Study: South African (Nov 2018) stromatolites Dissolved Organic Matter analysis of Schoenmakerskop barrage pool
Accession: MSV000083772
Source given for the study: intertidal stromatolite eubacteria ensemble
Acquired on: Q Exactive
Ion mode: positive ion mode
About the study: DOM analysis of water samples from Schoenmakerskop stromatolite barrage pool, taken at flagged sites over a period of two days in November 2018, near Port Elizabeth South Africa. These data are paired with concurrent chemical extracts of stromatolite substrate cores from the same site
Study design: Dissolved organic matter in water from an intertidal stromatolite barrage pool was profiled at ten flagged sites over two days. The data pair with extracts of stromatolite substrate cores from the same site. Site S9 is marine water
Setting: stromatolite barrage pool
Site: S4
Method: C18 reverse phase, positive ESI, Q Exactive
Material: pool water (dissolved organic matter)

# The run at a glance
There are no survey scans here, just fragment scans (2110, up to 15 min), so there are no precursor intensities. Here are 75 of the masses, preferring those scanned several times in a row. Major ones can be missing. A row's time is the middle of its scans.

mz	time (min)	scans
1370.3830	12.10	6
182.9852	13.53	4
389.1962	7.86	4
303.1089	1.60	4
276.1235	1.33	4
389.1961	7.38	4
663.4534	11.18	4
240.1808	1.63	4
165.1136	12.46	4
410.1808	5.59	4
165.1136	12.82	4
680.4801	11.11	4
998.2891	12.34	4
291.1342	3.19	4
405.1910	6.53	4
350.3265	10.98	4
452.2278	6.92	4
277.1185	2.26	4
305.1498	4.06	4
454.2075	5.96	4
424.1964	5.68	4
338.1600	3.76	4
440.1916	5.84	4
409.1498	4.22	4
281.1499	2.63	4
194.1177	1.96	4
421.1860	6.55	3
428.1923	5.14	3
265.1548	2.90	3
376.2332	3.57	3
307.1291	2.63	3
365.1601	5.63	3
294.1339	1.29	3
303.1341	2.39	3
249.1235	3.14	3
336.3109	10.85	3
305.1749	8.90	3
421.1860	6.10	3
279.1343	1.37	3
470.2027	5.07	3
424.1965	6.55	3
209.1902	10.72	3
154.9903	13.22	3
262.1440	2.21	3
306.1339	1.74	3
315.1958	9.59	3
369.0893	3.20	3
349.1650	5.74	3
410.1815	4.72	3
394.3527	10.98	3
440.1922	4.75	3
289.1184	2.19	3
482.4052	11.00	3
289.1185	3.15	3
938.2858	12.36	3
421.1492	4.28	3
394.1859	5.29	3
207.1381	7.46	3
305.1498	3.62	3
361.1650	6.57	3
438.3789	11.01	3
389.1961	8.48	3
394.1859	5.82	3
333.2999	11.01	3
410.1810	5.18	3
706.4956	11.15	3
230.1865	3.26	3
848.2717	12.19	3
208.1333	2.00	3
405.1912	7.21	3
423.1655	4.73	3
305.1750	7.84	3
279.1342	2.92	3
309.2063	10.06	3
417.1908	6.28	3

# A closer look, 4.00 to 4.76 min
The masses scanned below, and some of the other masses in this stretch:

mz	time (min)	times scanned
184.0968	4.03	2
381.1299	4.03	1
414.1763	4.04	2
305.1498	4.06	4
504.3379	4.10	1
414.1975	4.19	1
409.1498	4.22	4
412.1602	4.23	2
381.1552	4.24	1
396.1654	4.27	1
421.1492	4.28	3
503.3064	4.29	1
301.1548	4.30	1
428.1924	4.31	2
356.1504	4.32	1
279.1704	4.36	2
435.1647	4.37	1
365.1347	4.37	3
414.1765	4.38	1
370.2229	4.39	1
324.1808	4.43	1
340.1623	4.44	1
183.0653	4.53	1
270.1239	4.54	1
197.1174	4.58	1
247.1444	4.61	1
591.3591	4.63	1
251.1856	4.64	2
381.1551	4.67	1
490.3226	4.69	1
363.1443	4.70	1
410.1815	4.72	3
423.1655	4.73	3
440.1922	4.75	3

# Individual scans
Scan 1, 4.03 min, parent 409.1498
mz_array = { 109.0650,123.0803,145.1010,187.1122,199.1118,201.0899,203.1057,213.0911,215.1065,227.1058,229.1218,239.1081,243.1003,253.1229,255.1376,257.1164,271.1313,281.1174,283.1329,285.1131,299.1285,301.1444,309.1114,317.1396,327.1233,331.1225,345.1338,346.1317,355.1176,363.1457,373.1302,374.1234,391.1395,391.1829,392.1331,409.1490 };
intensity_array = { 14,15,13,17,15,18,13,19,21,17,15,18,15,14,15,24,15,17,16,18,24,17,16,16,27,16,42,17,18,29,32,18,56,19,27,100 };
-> Likely Eurycomanone, C=C1C(O)C2(O)OCC34C(CC5C(C)=CC(=O)C(O)C5(C)C23)OC(=O)C(O)C14O or a close isomer (C20H24O9, [M+H]+). Estimated probability 0.80.
Peak formulas, by exact mass: 409.1490 C20H25O9+ (precursor) | 391.1395 C20H23O8+ (H2O lost) | 355.1176 C20H19O6+ (3 H2O lost) | 345.1338 C19H21O6+ (CH2O2 + H2O lost) | 327.1233 C19H19O5+ | 309.1114 C19H17O4+ | 301.1444 C18H21O4+ (C2H4O5 lost) | 299.1285 C18H19O4+ (C2H6O5 lost) | 285.1131 C17H17O4+ (C3H8O5 lost) | 283.1329 C18H19O3+ (C2H6O6 lost) | 281.1174 C18H17O3+ | 257.1164 C16H17O3+ (C4H8O6 lost) | 255.1376 C17H19O2+ (C3H6O7 lost) | 253.1229 C17H17O2+ (C3H8O7 lost) | 229.1218 C15H17O2+ (C5H8O7 lost) | 227.1058 C15H15O2+ (C5H10O7 lost) | 215.1065 C14H15O2+ (C6H10O7 lost) | 213.0911 C14H13O2+ (C6H12O7 lost) | 203.1057 C13H15O2+ | 199.1118 C14H15O+ | 187.1122 C13H15O+ | 145.1010 C11H13+ | 109.0650 C7H9O+
Candidates for C20H24O9 [M+H]+, with the chance of each: 0.44 Eurycomanone, C=C1C(O)C2(O)OCC34C(CC5C(C)=CC(=O)C(O)C5(C)C23)OC(=O)C(O)C14O | 0.23 CC1=CC(=O)C(O)C2(C)C1CC1OC(=O)C(O)C3(O)C(C)C4(O)C(=O)OCC13C42 | 0.08 CC1C(=O)OC2C(O)C34C5CC(C(C)(C)C)C36CC(=O)OC6OC4(C(=O)O5)C12O | 0.25 not listed

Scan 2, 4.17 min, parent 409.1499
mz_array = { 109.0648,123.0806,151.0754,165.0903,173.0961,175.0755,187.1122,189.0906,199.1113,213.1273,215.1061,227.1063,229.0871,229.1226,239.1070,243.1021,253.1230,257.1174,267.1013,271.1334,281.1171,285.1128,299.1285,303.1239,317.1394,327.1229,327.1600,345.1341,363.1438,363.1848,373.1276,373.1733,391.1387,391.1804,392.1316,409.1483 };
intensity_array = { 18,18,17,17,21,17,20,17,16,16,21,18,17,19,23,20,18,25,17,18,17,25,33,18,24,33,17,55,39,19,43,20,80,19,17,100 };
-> Composition C20H25O9+; not identified further. Estimated probability 1.00.
Peak formulas, by exact mass: 409.1483 C20H25O9+ (precursor) | 391.1387 C20H23O8+ (H2O lost) | 373.1276 C20H21O7+ (2 H2O lost) | 363.1438 C19H23O7+ (CH2O2 lost) | 345.1341 C19H21O6+ (CH2O2 + H2O lost) | 327.1229 C19H19O5+ | 317.1394 C18H21O5+ (C2H4O4 lost) | 299.1285 C18H19O4+ (C2H6O5 lost) | 285.1128 C17H17O4+ (C3H8O5 lost) | 281.1171 C18H17O3+ | 271.1334 C17H19O3+ (C3H6O6 lost) | 267.1013 C17H15O3+ | 257.1174 C16H17O3+ (C4H8O6 lost) | 253.1230 C17H17O2+ (C3H8O7 lost) | 243.1021 C15H15O3+ (C5H10O6 lost) | 239.1070 C16H15O2+ (C4H10O7 lost) | 229.1226 C15H17O2+ (C5H8O7 lost) | 227.1063 C15H15O2+ (C5H10O7 lost) | 215.1061 C14H15O2+ (C6H10O7 lost) | 213.1273 C15H17O+ (C5H8O8 lost) | 199.1113 C14H15O+ | 189.0906 C12H13O2+ | 187.1122 C13H15O+ | 175.0755 C11H11O2+ | 173.0961 C12H13O+ | 165.0903 C10H13O2+ | 151.0754 C9H11O2+ | 109.0648 C7H9O+

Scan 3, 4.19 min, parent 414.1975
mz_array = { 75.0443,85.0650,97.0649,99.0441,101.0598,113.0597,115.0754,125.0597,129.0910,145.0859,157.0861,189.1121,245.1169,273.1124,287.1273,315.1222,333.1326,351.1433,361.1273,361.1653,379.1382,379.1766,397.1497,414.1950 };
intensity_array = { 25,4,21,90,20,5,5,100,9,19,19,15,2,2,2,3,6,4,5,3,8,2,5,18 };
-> Ion formula probably C16H32NO11+. Estimated probability 0.79.
Peak formulas, by exact mass: 414.1950 C16H32NO11+ (precursor) | 189.1121 C9H17O4+ | 157.0861 C8H13O3+ | 145.0859 C7H13O3+ | 129.0910 C7H13O2+ | 125.0597 C7H9O2+ | 115.0754 C6H11O2+ | 113.0597 C6H9O2+ | 101.0598 C5H9O2+ | 99.0441 C5H7O2+ | 97.0649 C6H9O+ | 75.0443 C3H7O2+

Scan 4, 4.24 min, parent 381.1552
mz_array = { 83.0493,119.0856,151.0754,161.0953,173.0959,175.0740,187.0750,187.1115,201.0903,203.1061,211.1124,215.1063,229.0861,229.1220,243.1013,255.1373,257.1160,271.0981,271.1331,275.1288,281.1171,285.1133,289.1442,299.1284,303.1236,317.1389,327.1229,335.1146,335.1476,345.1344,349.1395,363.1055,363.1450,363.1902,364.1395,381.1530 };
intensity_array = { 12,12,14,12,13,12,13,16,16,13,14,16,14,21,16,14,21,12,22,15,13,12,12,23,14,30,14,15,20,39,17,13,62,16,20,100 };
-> C19H25O8+; most likely C19H24O8 as [M+H]+. No structure assigned. Estimated probability 0.96.
Peak formulas, by exact mass: 381.1530 C19H25O8+ (precursor) | 363.1450 C19H23O7+ (H2O lost) | 345.1344 C19H21O6+ (2 H2O lost) | 327.1229 C19H19O5+ (3 H2O lost) | 317.1389 C18H21O5+ (CH2O2 + H2O lost) | 303.1236 C17H19O5+ (C2H6O3 lost) | 299.1284 C18H19O4+ | 289.1442 C17H21O4+ (C2H4O4 lost) | 281.1171 C18H17O3+ | 275.1288 C16H19O4+ (C3H6O4 lost) | 271.1331 C17H19O3+ (C2H6O5 lost) | 255.1373 C17H19O2+ (C2H6O6 lost) | 243.1013 C15H15O3+ (C4H10O5 lost) | 229.1220 C15H17O2+ (C4H8O6 lost) | 229.0861 C14H13O3+ (C5H12O5 lost) | 215.1063 C14H15O2+ (C5H10O6 lost) | 211.1124 C15H15O+ (C4H10O7 lost) | 203.1061 C13H15O2+ (C6H10O6 lost) | 201.0903 C13H13O2+ (C6H12O6 lost) | 187.1115 C13H15O+ (C6H10O7 lost) | 187.0750 C12H11O2+ (C7H14O6 lost) | 173.0959 C12H13O+ | 161.0953 C11H13O+ | 151.0754 C9H11O2+ | 119.0856 C9H11+ | 83.0493 C5H7O+

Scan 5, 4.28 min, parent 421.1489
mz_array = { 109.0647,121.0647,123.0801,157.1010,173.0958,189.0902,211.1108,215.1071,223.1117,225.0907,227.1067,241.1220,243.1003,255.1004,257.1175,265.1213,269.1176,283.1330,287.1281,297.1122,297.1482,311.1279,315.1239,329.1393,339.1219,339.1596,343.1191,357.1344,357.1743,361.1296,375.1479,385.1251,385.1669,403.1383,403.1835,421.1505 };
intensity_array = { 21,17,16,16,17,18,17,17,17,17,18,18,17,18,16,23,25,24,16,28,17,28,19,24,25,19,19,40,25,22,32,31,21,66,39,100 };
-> Composition C21H25O9+; not identified further. Estimated probability 0.92.
Peak formulas, by exact mass: 421.1505 C21H25O9+ (precursor) | 403.1383 C21H23O8+ (H2O lost) | 357.1344 C20H21O6+ (CH2O2 + H2O lost) | 339.1219 C20H19O5+ | 329.1393 C19H21O5+ (C2H4O4 lost) | 315.1239 C18H19O5+ (C3H6O4 lost) | 311.1279 C19H19O4+ (C2H6O5 lost) | 297.1482 C19H21O3+ (C2H4O6 lost) | 297.1122 C18H17O4+ (C3H8O5 lost) | 287.1281 C17H19O4+ (C4H6O5 lost) | 283.1330 C18H19O3+ (C3H6O6 lost) | 269.1176 C17H17O3+ (C4H8O6 lost) | 257.1175 C16H17O3+ (C5H8O6 lost) | 241.1220 C16H17O2+ (C5H8O7 lost) | 227.1067 C15H15O2+ (C6H10O7 lost) | 225.0907 C15H13O2+ (C6H12O7 lost) | 223.1117 C16H15O+ (C5H10O8 lost) | 215.1071 C14H15O2+ | 211.1108 C15H15O+ | 189.0902 C12H13O2+ | 173.0958 C12H13O+ | 157.1010 C12H13+ | 121.0647 C8H9O+ | 109.0647 C7H9O+

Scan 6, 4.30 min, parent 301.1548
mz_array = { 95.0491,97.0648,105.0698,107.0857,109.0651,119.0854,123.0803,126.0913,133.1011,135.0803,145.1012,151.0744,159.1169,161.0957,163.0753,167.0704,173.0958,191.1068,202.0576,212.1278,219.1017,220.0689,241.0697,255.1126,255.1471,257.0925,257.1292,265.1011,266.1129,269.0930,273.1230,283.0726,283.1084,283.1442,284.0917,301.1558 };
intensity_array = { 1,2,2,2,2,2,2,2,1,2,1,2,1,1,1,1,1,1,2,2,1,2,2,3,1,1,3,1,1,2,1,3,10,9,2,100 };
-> Composition C17H21N2O3+; not identified further. Estimated probability 0.98.
Peak formulas, by exact mass: 301.1558 C17H21N2O3+ (precursor) | 283.1442 C17H19N2O2+ (H2O lost) | 273.1230 C15H17N2O3+ (C2H4 lost) | 257.1292 C15H17N2O2+ (C2H4O lost) | 257.0925 C14H13N2O3+ (C3H8 lost) | 255.1126 C15H15N2O2+ (C2H6O lost) | 219.1017 C13H15O3+ (C4H6N2 lost) | 212.1278 C11H18NO3+ (C6H3N lost) | 191.1068 C12H15O2+ (C5H6N2O lost) | 173.0958 C12H13O+ (C5H8N2O2 lost) | 167.0704 C9H11O3+ (C8H10N2 lost) | 163.0753 C10H11O2+ (C7H10N2O lost) | 161.0957 C11H13O+ (C6H8N2O2 lost) | 159.1169 C12H15+ (C5H6N2O3 lost) | 145.1012 C11H13+ (C6H8N2O3 lost) | 126.0913 C7H12NO+ (C10H9NO2 lost) | 119.0854 C9H11+ (C8H10N2O3 lost) | 109.0651 C7H9O+ (C10H12N2O2 lost) | 107.0857 C8H11+ (C9H10N2O3 lost) | 105.0698 C8H9+ (C9H12N2O3 lost) | 97.0648 C6H9O+ | 95.0491 C6H7O+

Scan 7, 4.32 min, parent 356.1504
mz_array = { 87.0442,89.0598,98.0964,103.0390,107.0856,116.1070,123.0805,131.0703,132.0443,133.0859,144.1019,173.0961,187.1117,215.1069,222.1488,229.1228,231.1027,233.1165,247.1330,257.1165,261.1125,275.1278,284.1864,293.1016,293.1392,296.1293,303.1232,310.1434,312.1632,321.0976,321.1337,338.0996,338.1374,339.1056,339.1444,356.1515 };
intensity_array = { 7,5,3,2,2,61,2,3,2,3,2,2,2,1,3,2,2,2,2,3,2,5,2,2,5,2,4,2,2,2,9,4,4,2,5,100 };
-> Formula candidates: C20H22NO5+, score 0.71. Top candidate: [M+H]+ of C20H21NO5. Under C20H22NO5+: fragments: 303.1232 C17H19O5+, 275.1278 C16H19O4+, 257.1165 C16H17O3+, 132.0443 C8H6NO+, 131.0703 C6H11O3+, 116.1070 C6H14NO+, 98.0964 C6H12N+, 87.0442 C4H7O2+.

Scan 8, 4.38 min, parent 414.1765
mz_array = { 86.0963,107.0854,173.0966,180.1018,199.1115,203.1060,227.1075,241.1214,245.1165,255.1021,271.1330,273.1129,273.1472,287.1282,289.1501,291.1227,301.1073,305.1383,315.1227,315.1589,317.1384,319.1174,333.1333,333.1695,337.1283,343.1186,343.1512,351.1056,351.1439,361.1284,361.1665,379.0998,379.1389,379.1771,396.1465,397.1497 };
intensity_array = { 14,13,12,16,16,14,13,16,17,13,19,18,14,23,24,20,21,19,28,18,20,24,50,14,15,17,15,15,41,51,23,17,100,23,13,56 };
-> C19H28NO9+; most likely C19H24O9 as [M+NH4]+. No structure assigned. Estimated probability 0.95.
Peak formulas, by exact mass: 397.1497 C19H25O9+ (NH3 lost) | 379.1389 C19H23O8+ (H2O + NH3 lost) | 361.1284 C19H21O7+ (2 H2O + NH3 lost) | 351.1439 C18H23O7+ (CH5NO2 lost) | 343.1186 C19H19O6+ | 337.1283 C17H21O7+ (C2H7NO2 lost) | 333.1333 C18H21O6+ | 319.1174 C17H19O6+ | 317.1384 C18H21O5+ | 315.1227 C18H19O5+ | 305.1383 C17H21O5+ (C2H7NO4 lost) | 301.1073 C17H17O5+ | 291.1227 C16H19O5+ (C3H9NO4 lost) | 287.1282 C17H19O4+ | 273.1129 C16H17O4+ | 271.1330 C17H19O3+ | 255.1021 C16H15O3+ | 245.1165 C15H17O3+ (C4H11NO6 lost) | 241.1214 C16H17O2+ | 227.1075 C15H15O2+ | 203.1060 C13H15O2+ | 199.1115 C14H15O+ | 180.1018 C10H14NO2+ | 173.0966 C12H13O+ | 107.0854 C8H11+

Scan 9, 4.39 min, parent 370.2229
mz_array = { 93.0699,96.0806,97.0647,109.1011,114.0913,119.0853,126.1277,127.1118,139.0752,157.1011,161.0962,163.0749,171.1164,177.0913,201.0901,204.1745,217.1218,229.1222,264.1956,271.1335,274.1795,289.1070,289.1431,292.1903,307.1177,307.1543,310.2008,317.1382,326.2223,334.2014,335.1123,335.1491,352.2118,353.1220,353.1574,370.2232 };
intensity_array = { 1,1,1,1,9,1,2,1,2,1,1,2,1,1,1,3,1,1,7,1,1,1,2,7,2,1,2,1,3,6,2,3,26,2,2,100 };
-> C19H32NO6+ fits the precursor's mass; [M+H]+ of C19H31NO6. Structure not assigned.
Peak formulas, by exact mass: 370.2232 C19H32NO6+ (precursor) | 352.2118 C19H30NO5+ (H2O lost) | 334.2014 C19H28NO4+ (2 H2O lost) | 310.2008 C17H28NO4+ (C2H4O2 lost) | 307.1543 C17H23O5+ | 292.1903 C17H26NO3+ (C2H6O3 lost) | 289.1431 C17H21O4+ | 274.1795 C17H24NO2+ | 264.1956 C16H26NO2+ (C3H6O4 lost) | 204.1745 C14H22N+ (C5H10O6 lost) | 163.0749 C10H11O2+ | 139.0752 C8H11O2+ | 127.1118 C8H15O+ | 126.1277 C8H16N+ | 119.0853 C9H11+ | 114.0913 C6H12NO+

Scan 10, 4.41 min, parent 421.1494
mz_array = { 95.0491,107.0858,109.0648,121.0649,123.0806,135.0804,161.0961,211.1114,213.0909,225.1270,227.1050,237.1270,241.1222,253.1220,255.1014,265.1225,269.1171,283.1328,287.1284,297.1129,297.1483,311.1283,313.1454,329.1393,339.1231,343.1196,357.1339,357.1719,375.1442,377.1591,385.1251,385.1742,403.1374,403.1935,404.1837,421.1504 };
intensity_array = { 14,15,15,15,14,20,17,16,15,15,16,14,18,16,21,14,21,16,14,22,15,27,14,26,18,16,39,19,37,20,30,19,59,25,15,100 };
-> Ion formula probably C21H25O9+. Estimated probability 0.74.
Peak formulas, by exact mass: 421.1504 C21H25O9+ (precursor) | 403.1374 C21H23O8+ (H2O lost) | 377.1591 C20H25O7+ (CO2 lost) | 375.1442 C20H23O7+ (CH2O2 lost) | 357.1339 C20H21O6+ (CH2O2 + H2O lost) | 339.1231 C20H19O5+ | 329.1393 C19H21O5+ (C2H4O4 lost) | 311.1283 C19H19O4+ (C2H6O5 lost) | 297.1483 C19H21O3+ (C2H4O6 lost) | 297.1129 C18H17O4+ (C3H8O5 lost) | 287.1284 C17H19O4+ (C4H6O5 lost) | 283.1328 C18H19O3+ (C3H6O6 lost) | 269.1171 C17H17O3+ (C4H8O6 lost) | 265.1225 C18H17O2+ (C3H8O7 lost) | 255.1014 C16H15O3+ (C5H10O6 lost) | 253.1220 C17H17O2+ (C4H8O7 lost) | 241.1222 C16H17O2+ (C5H8O7 lost) | 237.1270 C17H17O+ (C4H8O8 lost) | 225.1270 C16H17O+ (C5H8O8 lost) | 213.0909 C14H13O2+ | 211.1114 C15H15O+ | 161.0961 C11H13O+ | 121.0649 C8H9O+ | 109.0648 C7H9O+ | 107.0858 C8H11+ | 95.0491 C6H7O+

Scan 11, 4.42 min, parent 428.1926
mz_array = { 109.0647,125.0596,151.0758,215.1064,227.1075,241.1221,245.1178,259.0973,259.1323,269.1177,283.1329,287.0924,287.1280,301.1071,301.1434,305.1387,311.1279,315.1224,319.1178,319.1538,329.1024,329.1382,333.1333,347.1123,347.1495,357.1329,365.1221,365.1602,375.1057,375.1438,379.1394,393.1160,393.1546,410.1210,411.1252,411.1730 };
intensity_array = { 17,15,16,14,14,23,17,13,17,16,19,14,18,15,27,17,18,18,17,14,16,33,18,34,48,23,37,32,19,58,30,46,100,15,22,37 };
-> C20H30NO9+; most likely C20H26O9 as [M+NH4]+. No structure assigned. Estimated probability 0.96.
Peak formulas, by exact mass: 393.1546 C20H25O8+ (H2O + NH3 lost) | 379.1394 C19H23O8+ | 375.1438 C20H23O7+ (2 H2O + NH3 lost) | 365.1602 C19H25O7+ (CH5NO2 lost) | 365.1221 C18H21O8+ | 357.1329 C20H21O6+ | 347.1495 C19H23O6+ | 347.1123 C18H19O7+ | 333.1333 C18H21O6+ | 329.1382 C19H21O5+ | 329.1024 C18H17O6+ | 319.1538 C18H23O5+ (C2H7NO4 lost) | 319.1178 C17H19O6+ | 315.1224 C18H19O5+ | 311.1279 C19H19O4+ | 305.1387 C17H21O5+ (C3H9NO4 lost) | 301.1434 C18H21O4+ | 301.1071 C17H17O5+ | 287.1280 C17H19O4+ | 283.1329 C18H19O3+ | 269.1177 C17H17O3+ | 259.1323 C16H19O3+ (C4H11NO6 lost) | 245.1178 C15H17O3+ (C5H13NO6 lost) | 227.1075 C15H15O2+ | 215.1064 C14H15O2+ | 151.0758 C9H11O2+ | 125.0596 C7H9O2+ | 109.0647 C7H9O+

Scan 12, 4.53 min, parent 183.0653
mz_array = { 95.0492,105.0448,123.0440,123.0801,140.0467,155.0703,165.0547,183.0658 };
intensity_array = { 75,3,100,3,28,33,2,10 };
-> [M+H]+, C9H10O4, COc1cc(C=O)cc(OC)c1O, Syringaldehyde [level 2].
Peak formulas, by exact mass: 183.0658 C9H11O4+ (precursor) | 155.0703 C8H11O3+ (CO lost) | 140.0467 C7H8O3+• | 123.0440 C7H7O2+ (C2H4O2 lost) | 95.0492 C6H7O+ (C3H4O3 lost)

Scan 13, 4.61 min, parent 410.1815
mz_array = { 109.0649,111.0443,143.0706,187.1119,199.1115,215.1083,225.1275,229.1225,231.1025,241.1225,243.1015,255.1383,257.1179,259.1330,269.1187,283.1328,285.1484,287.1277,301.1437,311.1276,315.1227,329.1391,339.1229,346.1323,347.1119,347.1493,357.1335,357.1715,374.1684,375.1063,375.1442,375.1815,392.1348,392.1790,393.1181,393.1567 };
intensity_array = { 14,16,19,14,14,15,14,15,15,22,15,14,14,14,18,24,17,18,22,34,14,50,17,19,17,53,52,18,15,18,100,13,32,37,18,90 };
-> C20H28NO8+; most likely C20H24O8 as [M+NH4]+. No structure assigned. Estimated probability 0.96.
Peak formulas, by exact mass: 375.1442 C20H23O7+ (H2O + NH3 lost) | 357.1335 C20H21O6+ (2 H2O + NH3 lost) | 347.1493 C19H23O6+ (CH5NO2 lost) | 347.1119 C18H19O7+ | 339.1229 C20H19O5+ | 329.1391 C19H21O5+ | 315.1227 C18H19O5+ | 311.1276 C19H19O4+ | 301.1437 C18H21O4+ (C2H7NO4 lost) | 287.1277 C17H19O4+ (C3H9NO4 lost) | 285.1484 C18H21O3+ (C2H7NO5 lost) | 283.1328 C18H19O3+ | 259.1330 C16H19O3+ (C4H9NO5 lost) | 257.1179 C16H17O3+ (C4H11NO5 lost) | 255.1383 C17H19O2+ (C3H9NO6 lost) | 243.1015 C15H15O3+ (C5H13NO5 lost) | 241.1225 C16H17O2+ (C4H11NO6 lost) | 231.1025 C14H15O3+ (C6H13NO5 lost) | 229.1225 C15H17O2+ (C5H11NO6 lost) | 225.1275 C16H17O+ (C4H11NO7 lost) | 199.1115 C14H15O+ | 187.1119 C13H15O+ | 143.0706 C7H11O3+ | 111.0443 C6H7O2+ | 109.0649 C7H9O+

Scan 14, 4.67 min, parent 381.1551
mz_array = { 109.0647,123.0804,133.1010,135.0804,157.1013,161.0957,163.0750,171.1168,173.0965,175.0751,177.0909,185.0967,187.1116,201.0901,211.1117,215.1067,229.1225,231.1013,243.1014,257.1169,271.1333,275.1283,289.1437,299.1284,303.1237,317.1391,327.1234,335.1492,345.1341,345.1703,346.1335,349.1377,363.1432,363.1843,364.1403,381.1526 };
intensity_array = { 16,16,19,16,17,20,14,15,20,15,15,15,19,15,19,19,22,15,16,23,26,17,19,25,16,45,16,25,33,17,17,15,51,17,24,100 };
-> Composition C19H25O8+; not identified further. Estimated probability 1.00.
Peak formulas, by exact mass: 381.1526 C19H25O8+ (precursor) | 363.1432 C19H23O7+ (H2O lost) | 345.1341 C19H21O6+ (2 H2O lost) | 335.1492 C18H23O6+ (CH2O2 lost) | 327.1234 C19H19O5+ (3 H2O lost) | 317.1391 C18H21O5+ (CH2O2 + H2O lost) | 303.1237 C17H19O5+ (C2H6O3 lost) | 299.1284 C18H19O4+ | 289.1437 C17H21O4+ (C2H4O4 lost) | 275.1283 C16H19O4+ (C3H6O4 lost) | 271.1333 C17H19O3+ (C2H6O5 lost) | 257.1169 C16H17O3+ (C3H8O5 lost) | 243.1014 C15H15O3+ (C4H10O5 lost) | 231.1013 C14H15O3+ (C5H10O5 lost) | 229.1225 C15H17O2+ (C4H8O6 lost) | 215.1067 C14H15O2+ (C5H10O6 lost) | 211.1117 C15H15O+ (C4H10O7 lost) | 201.0901 C13H13O2+ (C6H12O6 lost) | 187.1116 C13H15O+ (C6H10O7 lost) | 185.0967 C13H13O+ (C6H12O7 lost) | 177.0909 C11H13O2+ | 175.0751 C11H11O2+ | 173.0965 C12H13O+ | 171.1168 C13H15+ | 163.0750 C10H11O2+ | 161.0957 C11H13O+ | 157.1013 C12H13+ | 109.0647 C7H9O+

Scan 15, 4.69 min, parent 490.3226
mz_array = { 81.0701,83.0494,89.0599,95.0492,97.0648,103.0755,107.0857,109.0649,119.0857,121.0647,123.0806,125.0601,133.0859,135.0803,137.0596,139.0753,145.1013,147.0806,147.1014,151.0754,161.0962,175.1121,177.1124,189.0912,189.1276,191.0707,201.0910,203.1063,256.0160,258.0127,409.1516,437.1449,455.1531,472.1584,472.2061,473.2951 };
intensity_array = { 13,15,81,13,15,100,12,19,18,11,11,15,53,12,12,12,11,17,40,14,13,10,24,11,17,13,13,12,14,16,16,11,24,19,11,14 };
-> C21H48NO11+; most likely C21H44O11 as [M+NH4]+. No structure assigned. Estimated probability 0.96.
Peak formulas, by exact mass: 473.2951 C21H45O11+ (NH3 lost) | 203.1063 C13H15O2+ | 201.0910 C13H13O2+ | 191.0707 C11H11O3+ | 189.1276 C13H17O+ | 189.0912 C12H13O2+ | 177.1124 C8H17O4+ | 175.1121 C12H15O+ | 161.0962 C11H13O+ | 151.0754 C9H11O2+ | 147.1014 C7H15O3+ | 147.0806 C10H11O+ | 145.1013 C11H13+ | 139.0753 C8H11O2+ | 137.0596 C8H9O2+ | 125.0601 C7H9O2+ | 121.0647 C8H9O+ | 119.0857 C9H11+ | 109.0649 C7H9O+ | 107.0857 C8H11+ | 103.0755 C5H11O2+ | 97.0648 C6H9O+ | 95.0492 C6H7O+ | 89.0599 C4H9O2+ | 83.0494 C5H7O+ | 81.0701 C6H9+
Candidates for C21H44O11 [M+NH4]+, with the chance of each: 0.47 COCCOCCOCCOCCOCCOCCOCCOCCOCCOCCO | 0.53 not listed

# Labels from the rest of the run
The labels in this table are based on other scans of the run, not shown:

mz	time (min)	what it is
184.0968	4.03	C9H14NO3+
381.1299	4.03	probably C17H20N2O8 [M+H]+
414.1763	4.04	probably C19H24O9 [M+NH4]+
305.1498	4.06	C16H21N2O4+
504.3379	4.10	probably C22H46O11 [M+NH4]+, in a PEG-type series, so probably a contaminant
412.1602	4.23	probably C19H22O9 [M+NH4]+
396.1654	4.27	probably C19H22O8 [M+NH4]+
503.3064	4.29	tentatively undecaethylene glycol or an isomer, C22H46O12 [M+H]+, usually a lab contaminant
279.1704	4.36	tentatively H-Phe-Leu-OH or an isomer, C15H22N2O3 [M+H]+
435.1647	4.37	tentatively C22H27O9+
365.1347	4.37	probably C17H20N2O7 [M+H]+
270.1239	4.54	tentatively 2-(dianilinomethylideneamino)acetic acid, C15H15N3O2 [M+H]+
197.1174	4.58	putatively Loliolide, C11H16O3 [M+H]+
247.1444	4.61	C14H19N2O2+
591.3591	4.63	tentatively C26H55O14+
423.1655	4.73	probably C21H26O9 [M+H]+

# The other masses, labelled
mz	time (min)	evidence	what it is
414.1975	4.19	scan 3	tentatively C16H32NO11+
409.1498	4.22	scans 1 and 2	likely Eurycomanone or an isomer, C20H24O9 [M+H]+
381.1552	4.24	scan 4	probably C19H24O8 [M+H]+
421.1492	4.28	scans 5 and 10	C21H25O9+
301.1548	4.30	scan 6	C17H21N2O3+
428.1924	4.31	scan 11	probably C20H26O9 [M+NH4]+
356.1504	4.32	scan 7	no label
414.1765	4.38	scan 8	probably C19H24O9 [M+NH4]+
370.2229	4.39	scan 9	probably C19H31NO6 [M+H]+
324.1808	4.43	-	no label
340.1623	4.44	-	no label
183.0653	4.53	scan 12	putatively Syringaldehyde, C9H10O4 [M+H]+
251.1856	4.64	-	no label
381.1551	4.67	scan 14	C19H25O8+
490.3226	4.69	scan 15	probably C21H44O11 [M+NH4]+
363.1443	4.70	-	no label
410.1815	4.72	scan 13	probably C20H24O8 [M+NH4]+
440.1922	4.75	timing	probably [M+NH4]+ of the molecule that gives 423.1655 (C21H26O9)

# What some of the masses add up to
- At 4.73 min, 2 masses probably come from one molecule, C21H26O9: 423.1655 [M+H]+ and 440.1922 [M+NH4]+.